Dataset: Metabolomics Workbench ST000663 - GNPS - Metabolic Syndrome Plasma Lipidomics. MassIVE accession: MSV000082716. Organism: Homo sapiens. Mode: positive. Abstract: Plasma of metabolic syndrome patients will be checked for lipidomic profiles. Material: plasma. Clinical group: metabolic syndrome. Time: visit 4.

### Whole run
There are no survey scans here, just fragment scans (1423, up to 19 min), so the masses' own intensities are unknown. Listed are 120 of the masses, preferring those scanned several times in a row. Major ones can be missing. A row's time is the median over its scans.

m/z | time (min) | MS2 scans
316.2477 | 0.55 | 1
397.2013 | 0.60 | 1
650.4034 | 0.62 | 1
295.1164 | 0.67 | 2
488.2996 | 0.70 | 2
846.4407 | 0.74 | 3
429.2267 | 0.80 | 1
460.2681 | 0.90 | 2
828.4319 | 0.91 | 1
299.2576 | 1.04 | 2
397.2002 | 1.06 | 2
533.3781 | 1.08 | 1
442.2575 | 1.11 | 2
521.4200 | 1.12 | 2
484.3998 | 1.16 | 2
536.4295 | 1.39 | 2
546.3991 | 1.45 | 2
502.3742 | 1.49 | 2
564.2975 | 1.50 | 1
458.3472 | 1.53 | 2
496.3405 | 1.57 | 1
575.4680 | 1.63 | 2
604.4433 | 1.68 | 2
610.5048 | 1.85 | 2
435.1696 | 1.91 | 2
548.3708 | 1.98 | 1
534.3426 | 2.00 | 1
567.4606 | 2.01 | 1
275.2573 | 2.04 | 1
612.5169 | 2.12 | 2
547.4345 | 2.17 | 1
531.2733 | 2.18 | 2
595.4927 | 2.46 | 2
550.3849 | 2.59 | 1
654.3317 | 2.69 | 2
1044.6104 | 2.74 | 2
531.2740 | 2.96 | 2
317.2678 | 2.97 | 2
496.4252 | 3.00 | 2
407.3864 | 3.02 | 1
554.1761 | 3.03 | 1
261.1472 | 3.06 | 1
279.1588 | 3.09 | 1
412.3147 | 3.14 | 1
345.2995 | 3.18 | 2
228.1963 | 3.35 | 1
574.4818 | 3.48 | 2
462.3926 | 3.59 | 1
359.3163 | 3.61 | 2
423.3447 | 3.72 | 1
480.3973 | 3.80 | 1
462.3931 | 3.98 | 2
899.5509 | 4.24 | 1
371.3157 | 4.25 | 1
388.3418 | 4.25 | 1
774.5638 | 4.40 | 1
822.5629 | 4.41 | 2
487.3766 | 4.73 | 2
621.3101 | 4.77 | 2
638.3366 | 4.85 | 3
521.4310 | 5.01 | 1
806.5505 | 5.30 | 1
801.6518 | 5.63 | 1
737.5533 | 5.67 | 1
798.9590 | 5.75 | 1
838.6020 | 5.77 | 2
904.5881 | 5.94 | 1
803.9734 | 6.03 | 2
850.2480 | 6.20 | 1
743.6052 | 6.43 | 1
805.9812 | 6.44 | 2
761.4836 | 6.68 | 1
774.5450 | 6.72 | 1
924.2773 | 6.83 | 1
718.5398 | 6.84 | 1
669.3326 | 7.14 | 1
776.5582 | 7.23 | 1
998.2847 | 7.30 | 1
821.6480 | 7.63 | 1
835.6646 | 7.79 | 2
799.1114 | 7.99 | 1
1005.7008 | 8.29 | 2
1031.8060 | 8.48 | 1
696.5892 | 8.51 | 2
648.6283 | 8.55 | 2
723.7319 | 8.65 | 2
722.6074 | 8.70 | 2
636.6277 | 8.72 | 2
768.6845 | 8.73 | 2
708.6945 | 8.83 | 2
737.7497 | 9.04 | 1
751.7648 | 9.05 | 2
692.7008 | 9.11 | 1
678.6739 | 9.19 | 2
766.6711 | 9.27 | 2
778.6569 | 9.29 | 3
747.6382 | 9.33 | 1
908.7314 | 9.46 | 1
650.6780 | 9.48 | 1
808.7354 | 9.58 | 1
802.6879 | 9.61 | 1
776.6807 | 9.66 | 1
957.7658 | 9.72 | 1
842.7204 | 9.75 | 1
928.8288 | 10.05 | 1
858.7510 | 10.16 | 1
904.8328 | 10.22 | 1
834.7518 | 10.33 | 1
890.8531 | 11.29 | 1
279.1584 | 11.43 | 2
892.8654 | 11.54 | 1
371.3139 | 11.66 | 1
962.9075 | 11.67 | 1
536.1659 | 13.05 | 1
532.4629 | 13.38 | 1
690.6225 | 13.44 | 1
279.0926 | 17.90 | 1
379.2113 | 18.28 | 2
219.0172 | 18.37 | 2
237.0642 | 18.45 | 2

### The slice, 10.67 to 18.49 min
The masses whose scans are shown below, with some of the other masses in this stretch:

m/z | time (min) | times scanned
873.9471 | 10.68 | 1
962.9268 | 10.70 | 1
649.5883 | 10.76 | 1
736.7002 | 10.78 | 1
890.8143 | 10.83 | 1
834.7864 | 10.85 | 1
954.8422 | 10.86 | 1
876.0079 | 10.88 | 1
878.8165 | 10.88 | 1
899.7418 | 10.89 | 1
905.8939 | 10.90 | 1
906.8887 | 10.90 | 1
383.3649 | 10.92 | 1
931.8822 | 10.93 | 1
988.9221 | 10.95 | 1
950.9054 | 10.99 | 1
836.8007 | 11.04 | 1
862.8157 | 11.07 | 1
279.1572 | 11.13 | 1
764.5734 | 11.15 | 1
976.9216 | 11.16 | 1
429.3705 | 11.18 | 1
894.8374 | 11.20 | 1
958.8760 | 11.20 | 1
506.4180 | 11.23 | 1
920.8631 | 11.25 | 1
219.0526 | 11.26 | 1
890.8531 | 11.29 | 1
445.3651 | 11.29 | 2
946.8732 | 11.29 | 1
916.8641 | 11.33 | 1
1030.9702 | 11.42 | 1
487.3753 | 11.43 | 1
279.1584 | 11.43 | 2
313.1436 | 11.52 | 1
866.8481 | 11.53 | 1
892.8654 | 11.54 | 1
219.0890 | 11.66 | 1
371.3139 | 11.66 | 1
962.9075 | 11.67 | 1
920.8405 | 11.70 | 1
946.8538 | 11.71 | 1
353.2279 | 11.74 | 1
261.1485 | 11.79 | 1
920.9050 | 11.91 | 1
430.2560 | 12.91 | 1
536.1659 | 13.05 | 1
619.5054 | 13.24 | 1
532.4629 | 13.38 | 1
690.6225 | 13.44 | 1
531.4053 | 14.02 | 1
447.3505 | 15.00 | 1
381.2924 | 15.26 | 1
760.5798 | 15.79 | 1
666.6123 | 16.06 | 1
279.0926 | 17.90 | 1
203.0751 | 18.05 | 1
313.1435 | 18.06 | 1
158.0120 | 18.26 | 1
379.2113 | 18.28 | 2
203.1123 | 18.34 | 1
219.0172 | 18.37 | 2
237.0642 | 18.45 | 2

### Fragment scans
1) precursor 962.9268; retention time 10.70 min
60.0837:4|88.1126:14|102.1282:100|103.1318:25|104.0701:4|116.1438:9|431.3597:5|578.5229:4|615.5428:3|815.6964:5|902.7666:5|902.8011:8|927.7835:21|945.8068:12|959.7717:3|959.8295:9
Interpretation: By mass alone: 116.1438 C7H18N+, 102.1282 C6H16N+, 88.1126 C5H14N+.

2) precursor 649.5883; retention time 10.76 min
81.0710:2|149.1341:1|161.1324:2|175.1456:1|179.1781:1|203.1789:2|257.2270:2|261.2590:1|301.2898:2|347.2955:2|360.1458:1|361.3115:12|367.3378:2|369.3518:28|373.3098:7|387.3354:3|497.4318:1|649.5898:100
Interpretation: A weak lead: CE 18:2, C45H76O2, [M+H]+. Confidence 0.54.
Peak assignments: 81.0710 C6H9+; 161.1324 C12H17+; 203.1789 C15H23+; 257.2270 C19H29+; 261.2590 C19H33+; 301.2898 C22H37+; 347.2955 C23H39O2+; 361.3115 C24H41O2+; 367.3378 C27H43+; 369.3518 C27H45+; 373.3098 C25H41O2+; 649.5898 C45H77O2+ (precursor)

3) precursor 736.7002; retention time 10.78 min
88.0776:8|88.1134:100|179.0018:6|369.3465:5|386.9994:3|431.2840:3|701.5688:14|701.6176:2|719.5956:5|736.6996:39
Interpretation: Ion formula probably C50H90NO2+. A better scan would help confirm this.

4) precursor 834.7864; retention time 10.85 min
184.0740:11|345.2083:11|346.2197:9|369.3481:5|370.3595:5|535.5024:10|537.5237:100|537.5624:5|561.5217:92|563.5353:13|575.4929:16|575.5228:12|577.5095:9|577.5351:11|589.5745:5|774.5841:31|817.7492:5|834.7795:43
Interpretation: Ion formula probably C53H104NO5+.
Peak assignments: 537.5237 C35H69O3+; 537.5624 C36H73O2+; 561.5217 C37H69O3+

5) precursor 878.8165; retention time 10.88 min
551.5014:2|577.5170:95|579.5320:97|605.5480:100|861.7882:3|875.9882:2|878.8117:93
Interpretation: Level 3: TG 52:1 | C55H104O6 | [M+NH4]+. Only the total of carbons and double bonds is known.
Peak assignments: 577.5170 C37H69O4+; 579.5320 C37H71O4+; 605.5480 C39H73O4+; 878.8117 C55H108NO6+ (precursor)

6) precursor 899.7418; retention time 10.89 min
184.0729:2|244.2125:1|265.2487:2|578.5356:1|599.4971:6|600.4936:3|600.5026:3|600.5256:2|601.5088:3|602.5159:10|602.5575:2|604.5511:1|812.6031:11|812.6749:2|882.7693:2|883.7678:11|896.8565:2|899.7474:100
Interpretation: Appears at about the same time as scan 5, and the two masses fit one molecule, C55H104O6, as [M+NH4]+ there and [M+K]+ here. The ion is then C55H104KO6+.

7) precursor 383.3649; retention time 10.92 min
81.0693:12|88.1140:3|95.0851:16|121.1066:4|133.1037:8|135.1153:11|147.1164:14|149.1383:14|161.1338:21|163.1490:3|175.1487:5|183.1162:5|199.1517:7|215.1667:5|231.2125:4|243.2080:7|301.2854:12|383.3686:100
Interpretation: Ion formula probably C28H47+.

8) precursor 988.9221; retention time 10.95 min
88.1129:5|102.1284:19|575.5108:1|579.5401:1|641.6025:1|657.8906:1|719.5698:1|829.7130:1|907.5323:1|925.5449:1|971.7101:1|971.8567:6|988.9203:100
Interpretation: Ion formula probably C63H122NO6+. A better scan would help confirm this. Confidence 0.83.

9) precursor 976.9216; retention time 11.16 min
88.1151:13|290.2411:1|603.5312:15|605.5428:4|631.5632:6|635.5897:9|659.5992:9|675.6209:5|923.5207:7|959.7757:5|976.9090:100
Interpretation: Ion formula probably C62H122NO6+.

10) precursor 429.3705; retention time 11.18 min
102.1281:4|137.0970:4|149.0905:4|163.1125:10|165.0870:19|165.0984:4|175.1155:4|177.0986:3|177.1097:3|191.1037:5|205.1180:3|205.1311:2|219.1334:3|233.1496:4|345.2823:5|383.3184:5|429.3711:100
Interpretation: Ion formula probably C29H49O2+. A better scan would help confirm this.

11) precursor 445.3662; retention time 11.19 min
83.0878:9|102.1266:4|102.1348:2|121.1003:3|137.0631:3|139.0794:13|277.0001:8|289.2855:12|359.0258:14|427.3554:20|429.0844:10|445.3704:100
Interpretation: Ion formula probably C29H49O3+.

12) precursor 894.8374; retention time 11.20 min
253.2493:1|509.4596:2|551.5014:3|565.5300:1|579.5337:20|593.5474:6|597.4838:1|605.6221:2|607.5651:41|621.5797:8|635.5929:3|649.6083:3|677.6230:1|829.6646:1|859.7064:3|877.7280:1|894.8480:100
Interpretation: Ion formula probably C56H110NO6+. The selected precursor is its M+2 isotope peak. Confidence 0.59.

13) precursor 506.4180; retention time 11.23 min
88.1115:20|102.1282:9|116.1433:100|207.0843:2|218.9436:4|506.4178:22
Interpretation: Ranked ion formulas (unconfirmed): C31H56NO4+ 0.73. Assuming C31H56NO4+: peaks explained: 116.1433 C7H18N+, 102.1282 C6H16N+, 88.1115 C5H14N+.

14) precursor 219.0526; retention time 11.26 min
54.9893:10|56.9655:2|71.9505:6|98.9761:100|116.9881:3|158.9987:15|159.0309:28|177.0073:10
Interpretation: Likely metal adduct ion. Confidence 0.60.

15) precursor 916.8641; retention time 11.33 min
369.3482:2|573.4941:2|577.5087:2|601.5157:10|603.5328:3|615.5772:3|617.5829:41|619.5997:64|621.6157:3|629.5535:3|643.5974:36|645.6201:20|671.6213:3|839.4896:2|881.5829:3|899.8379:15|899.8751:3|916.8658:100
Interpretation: Neutral losses: NH3 to 899.8379. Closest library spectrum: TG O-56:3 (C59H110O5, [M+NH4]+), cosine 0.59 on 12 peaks; too weak to name it.

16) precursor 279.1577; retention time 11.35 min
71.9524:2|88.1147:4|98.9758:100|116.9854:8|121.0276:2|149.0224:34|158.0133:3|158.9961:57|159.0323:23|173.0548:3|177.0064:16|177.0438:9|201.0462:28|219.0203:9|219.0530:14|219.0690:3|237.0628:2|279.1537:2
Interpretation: Probably not a sample metabolite as such: calcium adduct ion, CaC10H27N2O4+. Confidence 0.73.

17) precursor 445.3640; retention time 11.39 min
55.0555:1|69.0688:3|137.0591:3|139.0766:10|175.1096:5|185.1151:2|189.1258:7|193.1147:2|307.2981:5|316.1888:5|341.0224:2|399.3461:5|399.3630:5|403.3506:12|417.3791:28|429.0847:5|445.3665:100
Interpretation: Ion formula probably C29H49O3+. May be an in-source fragment.

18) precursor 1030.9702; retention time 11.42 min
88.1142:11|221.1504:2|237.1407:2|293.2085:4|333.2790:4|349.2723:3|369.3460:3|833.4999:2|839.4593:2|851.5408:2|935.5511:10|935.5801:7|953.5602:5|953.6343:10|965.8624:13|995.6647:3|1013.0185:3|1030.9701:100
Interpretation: Ion formula probably C66H128NO6+.

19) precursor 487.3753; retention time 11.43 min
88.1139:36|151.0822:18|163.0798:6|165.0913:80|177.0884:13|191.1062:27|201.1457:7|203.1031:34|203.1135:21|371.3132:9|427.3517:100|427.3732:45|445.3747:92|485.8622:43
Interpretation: Composition C31H51O4+; not identified further. A better scan would help confirm this.

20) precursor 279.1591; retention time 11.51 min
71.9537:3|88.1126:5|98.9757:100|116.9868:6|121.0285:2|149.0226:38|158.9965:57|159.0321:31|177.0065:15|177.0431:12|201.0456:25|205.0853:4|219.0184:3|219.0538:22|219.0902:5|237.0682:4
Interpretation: Probably not a sample metabolite as such: calcium adduct ion, CaC10H27N2O4+. Confidence 0.73.

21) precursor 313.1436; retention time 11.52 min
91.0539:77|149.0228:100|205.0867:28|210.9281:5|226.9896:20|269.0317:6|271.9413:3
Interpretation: [M+H]+ of C19H20O4; probably Benzyl butyl phthalate, CCCCOC(=O)c1ccccc1C(=O)OCc1ccccc1 or a near isomer. Confidence 0.80. Likely class: Benzene and substituted derivatives.
Peak assignments: 91.0539 C7H7+; 149.0228 C8H5O3+; 205.0867 C12H13O3+
Structure candidates for C19H20O4 [M+H]+, most likely first: Benzyl butyl phthalate, CCCCOC(=O)c1ccccc1C(=O)OCc1ccccc1 (0.44); not listed (0.56)

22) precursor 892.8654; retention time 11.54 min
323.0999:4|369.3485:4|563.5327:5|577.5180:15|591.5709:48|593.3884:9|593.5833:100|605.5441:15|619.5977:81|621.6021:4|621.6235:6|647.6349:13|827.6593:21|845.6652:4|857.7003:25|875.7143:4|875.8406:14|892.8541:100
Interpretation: Ion formula probably C57H114NO5+.
Peak assignments: 591.5709 C39H75O3+; 593.5833 C39H77O3+; 647.6349 C43H83O3+; 875.8406 C57H111O5+

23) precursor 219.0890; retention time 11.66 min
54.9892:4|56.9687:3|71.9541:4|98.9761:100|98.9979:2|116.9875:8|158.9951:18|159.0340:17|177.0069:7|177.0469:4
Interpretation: Likely metal adduct ion. Confidence 0.71.

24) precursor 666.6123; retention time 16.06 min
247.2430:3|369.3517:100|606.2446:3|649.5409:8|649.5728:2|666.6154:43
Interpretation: Likely formula C45H76O2 ([M+NH4]+, ion C45H80NO2+). A better scan would help confirm this. Confidence 0.72.
Peak assignments: 369.3517 C27H45+; 666.6154 C45H80NO2+ (precursor)

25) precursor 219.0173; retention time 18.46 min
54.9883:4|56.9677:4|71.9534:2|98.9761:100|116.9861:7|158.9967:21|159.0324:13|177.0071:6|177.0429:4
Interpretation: Likely metal adduct ion. Confidence 0.66.

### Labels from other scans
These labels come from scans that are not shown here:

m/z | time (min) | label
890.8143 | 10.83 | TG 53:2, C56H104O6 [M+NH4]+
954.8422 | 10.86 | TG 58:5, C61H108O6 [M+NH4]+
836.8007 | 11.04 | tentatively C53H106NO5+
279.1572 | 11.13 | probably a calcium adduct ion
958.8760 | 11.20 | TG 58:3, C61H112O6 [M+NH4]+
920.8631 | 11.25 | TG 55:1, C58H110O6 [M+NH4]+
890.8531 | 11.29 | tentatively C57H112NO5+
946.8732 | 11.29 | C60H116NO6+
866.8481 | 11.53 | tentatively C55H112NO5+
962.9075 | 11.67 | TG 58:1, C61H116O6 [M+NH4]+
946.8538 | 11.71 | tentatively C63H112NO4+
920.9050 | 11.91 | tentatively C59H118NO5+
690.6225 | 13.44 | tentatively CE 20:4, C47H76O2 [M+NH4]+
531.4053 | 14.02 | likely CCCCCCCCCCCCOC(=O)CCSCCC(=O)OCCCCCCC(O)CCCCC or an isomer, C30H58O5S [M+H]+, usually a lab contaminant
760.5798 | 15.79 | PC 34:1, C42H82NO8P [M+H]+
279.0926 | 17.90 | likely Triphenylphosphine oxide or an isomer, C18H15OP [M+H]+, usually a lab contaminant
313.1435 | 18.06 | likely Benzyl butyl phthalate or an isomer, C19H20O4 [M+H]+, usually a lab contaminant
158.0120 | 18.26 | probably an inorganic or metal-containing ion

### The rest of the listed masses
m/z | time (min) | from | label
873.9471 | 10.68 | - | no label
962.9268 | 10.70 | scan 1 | no label
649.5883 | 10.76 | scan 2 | tentatively CE 18:2, C45H76O2 [M+H]+
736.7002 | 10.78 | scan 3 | tentatively C50H90NO2+
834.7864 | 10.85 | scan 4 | tentatively C53H104NO5+
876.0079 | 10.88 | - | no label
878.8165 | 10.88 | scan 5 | TG 52:1, C55H104O6 [M+NH4]+
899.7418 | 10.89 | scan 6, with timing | probably [M+K]+ of the molecule that gives 878.8165 (TG 52:1)
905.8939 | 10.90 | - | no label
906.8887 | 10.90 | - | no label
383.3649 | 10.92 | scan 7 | tentatively C28H47+
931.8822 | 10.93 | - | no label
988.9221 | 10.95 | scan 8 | tentatively C63H122NO6+
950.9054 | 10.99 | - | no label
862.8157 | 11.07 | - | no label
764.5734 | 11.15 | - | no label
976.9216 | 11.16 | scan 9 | tentatively C62H122NO6+
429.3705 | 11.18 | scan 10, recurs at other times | tentatively C29H49O2+ (perhaps background, or a peak's tail)
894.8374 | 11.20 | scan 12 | perhaps an isotope peak of C56H110NO6+
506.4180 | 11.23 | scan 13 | no label
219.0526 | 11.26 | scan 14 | probably a metal adduct ion
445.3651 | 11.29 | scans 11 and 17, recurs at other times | tentatively C29H49O3+ (perhaps background, or a peak's tail)
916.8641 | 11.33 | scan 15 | no label
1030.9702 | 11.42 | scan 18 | tentatively C66H128NO6+
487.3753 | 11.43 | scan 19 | probably C31H51O4+
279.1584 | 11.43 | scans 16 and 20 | probably a calcium adduct ion
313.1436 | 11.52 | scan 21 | likely Benzyl butyl phthalate or an isomer, C19H20O4 [M+H]+, usually a lab contaminant
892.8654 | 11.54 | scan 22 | tentatively C57H114NO5+
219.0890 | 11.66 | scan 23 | probably a metal adduct ion
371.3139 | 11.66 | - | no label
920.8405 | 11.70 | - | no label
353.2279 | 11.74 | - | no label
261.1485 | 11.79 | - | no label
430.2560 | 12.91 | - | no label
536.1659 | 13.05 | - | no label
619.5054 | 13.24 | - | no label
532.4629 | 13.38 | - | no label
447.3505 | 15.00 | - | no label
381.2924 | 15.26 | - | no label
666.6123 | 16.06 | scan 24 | probably C45H76O2 [M+NH4]+
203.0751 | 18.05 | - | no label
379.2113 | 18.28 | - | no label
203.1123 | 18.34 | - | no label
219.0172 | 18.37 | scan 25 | probably a metal adduct ion
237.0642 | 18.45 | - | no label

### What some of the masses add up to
- At 10.88 min, 2 masses probably come from one molecule, TG 52:1 (C55H104O6): 878.8165 [M+NH4]+ and 899.7418 [M+K]+.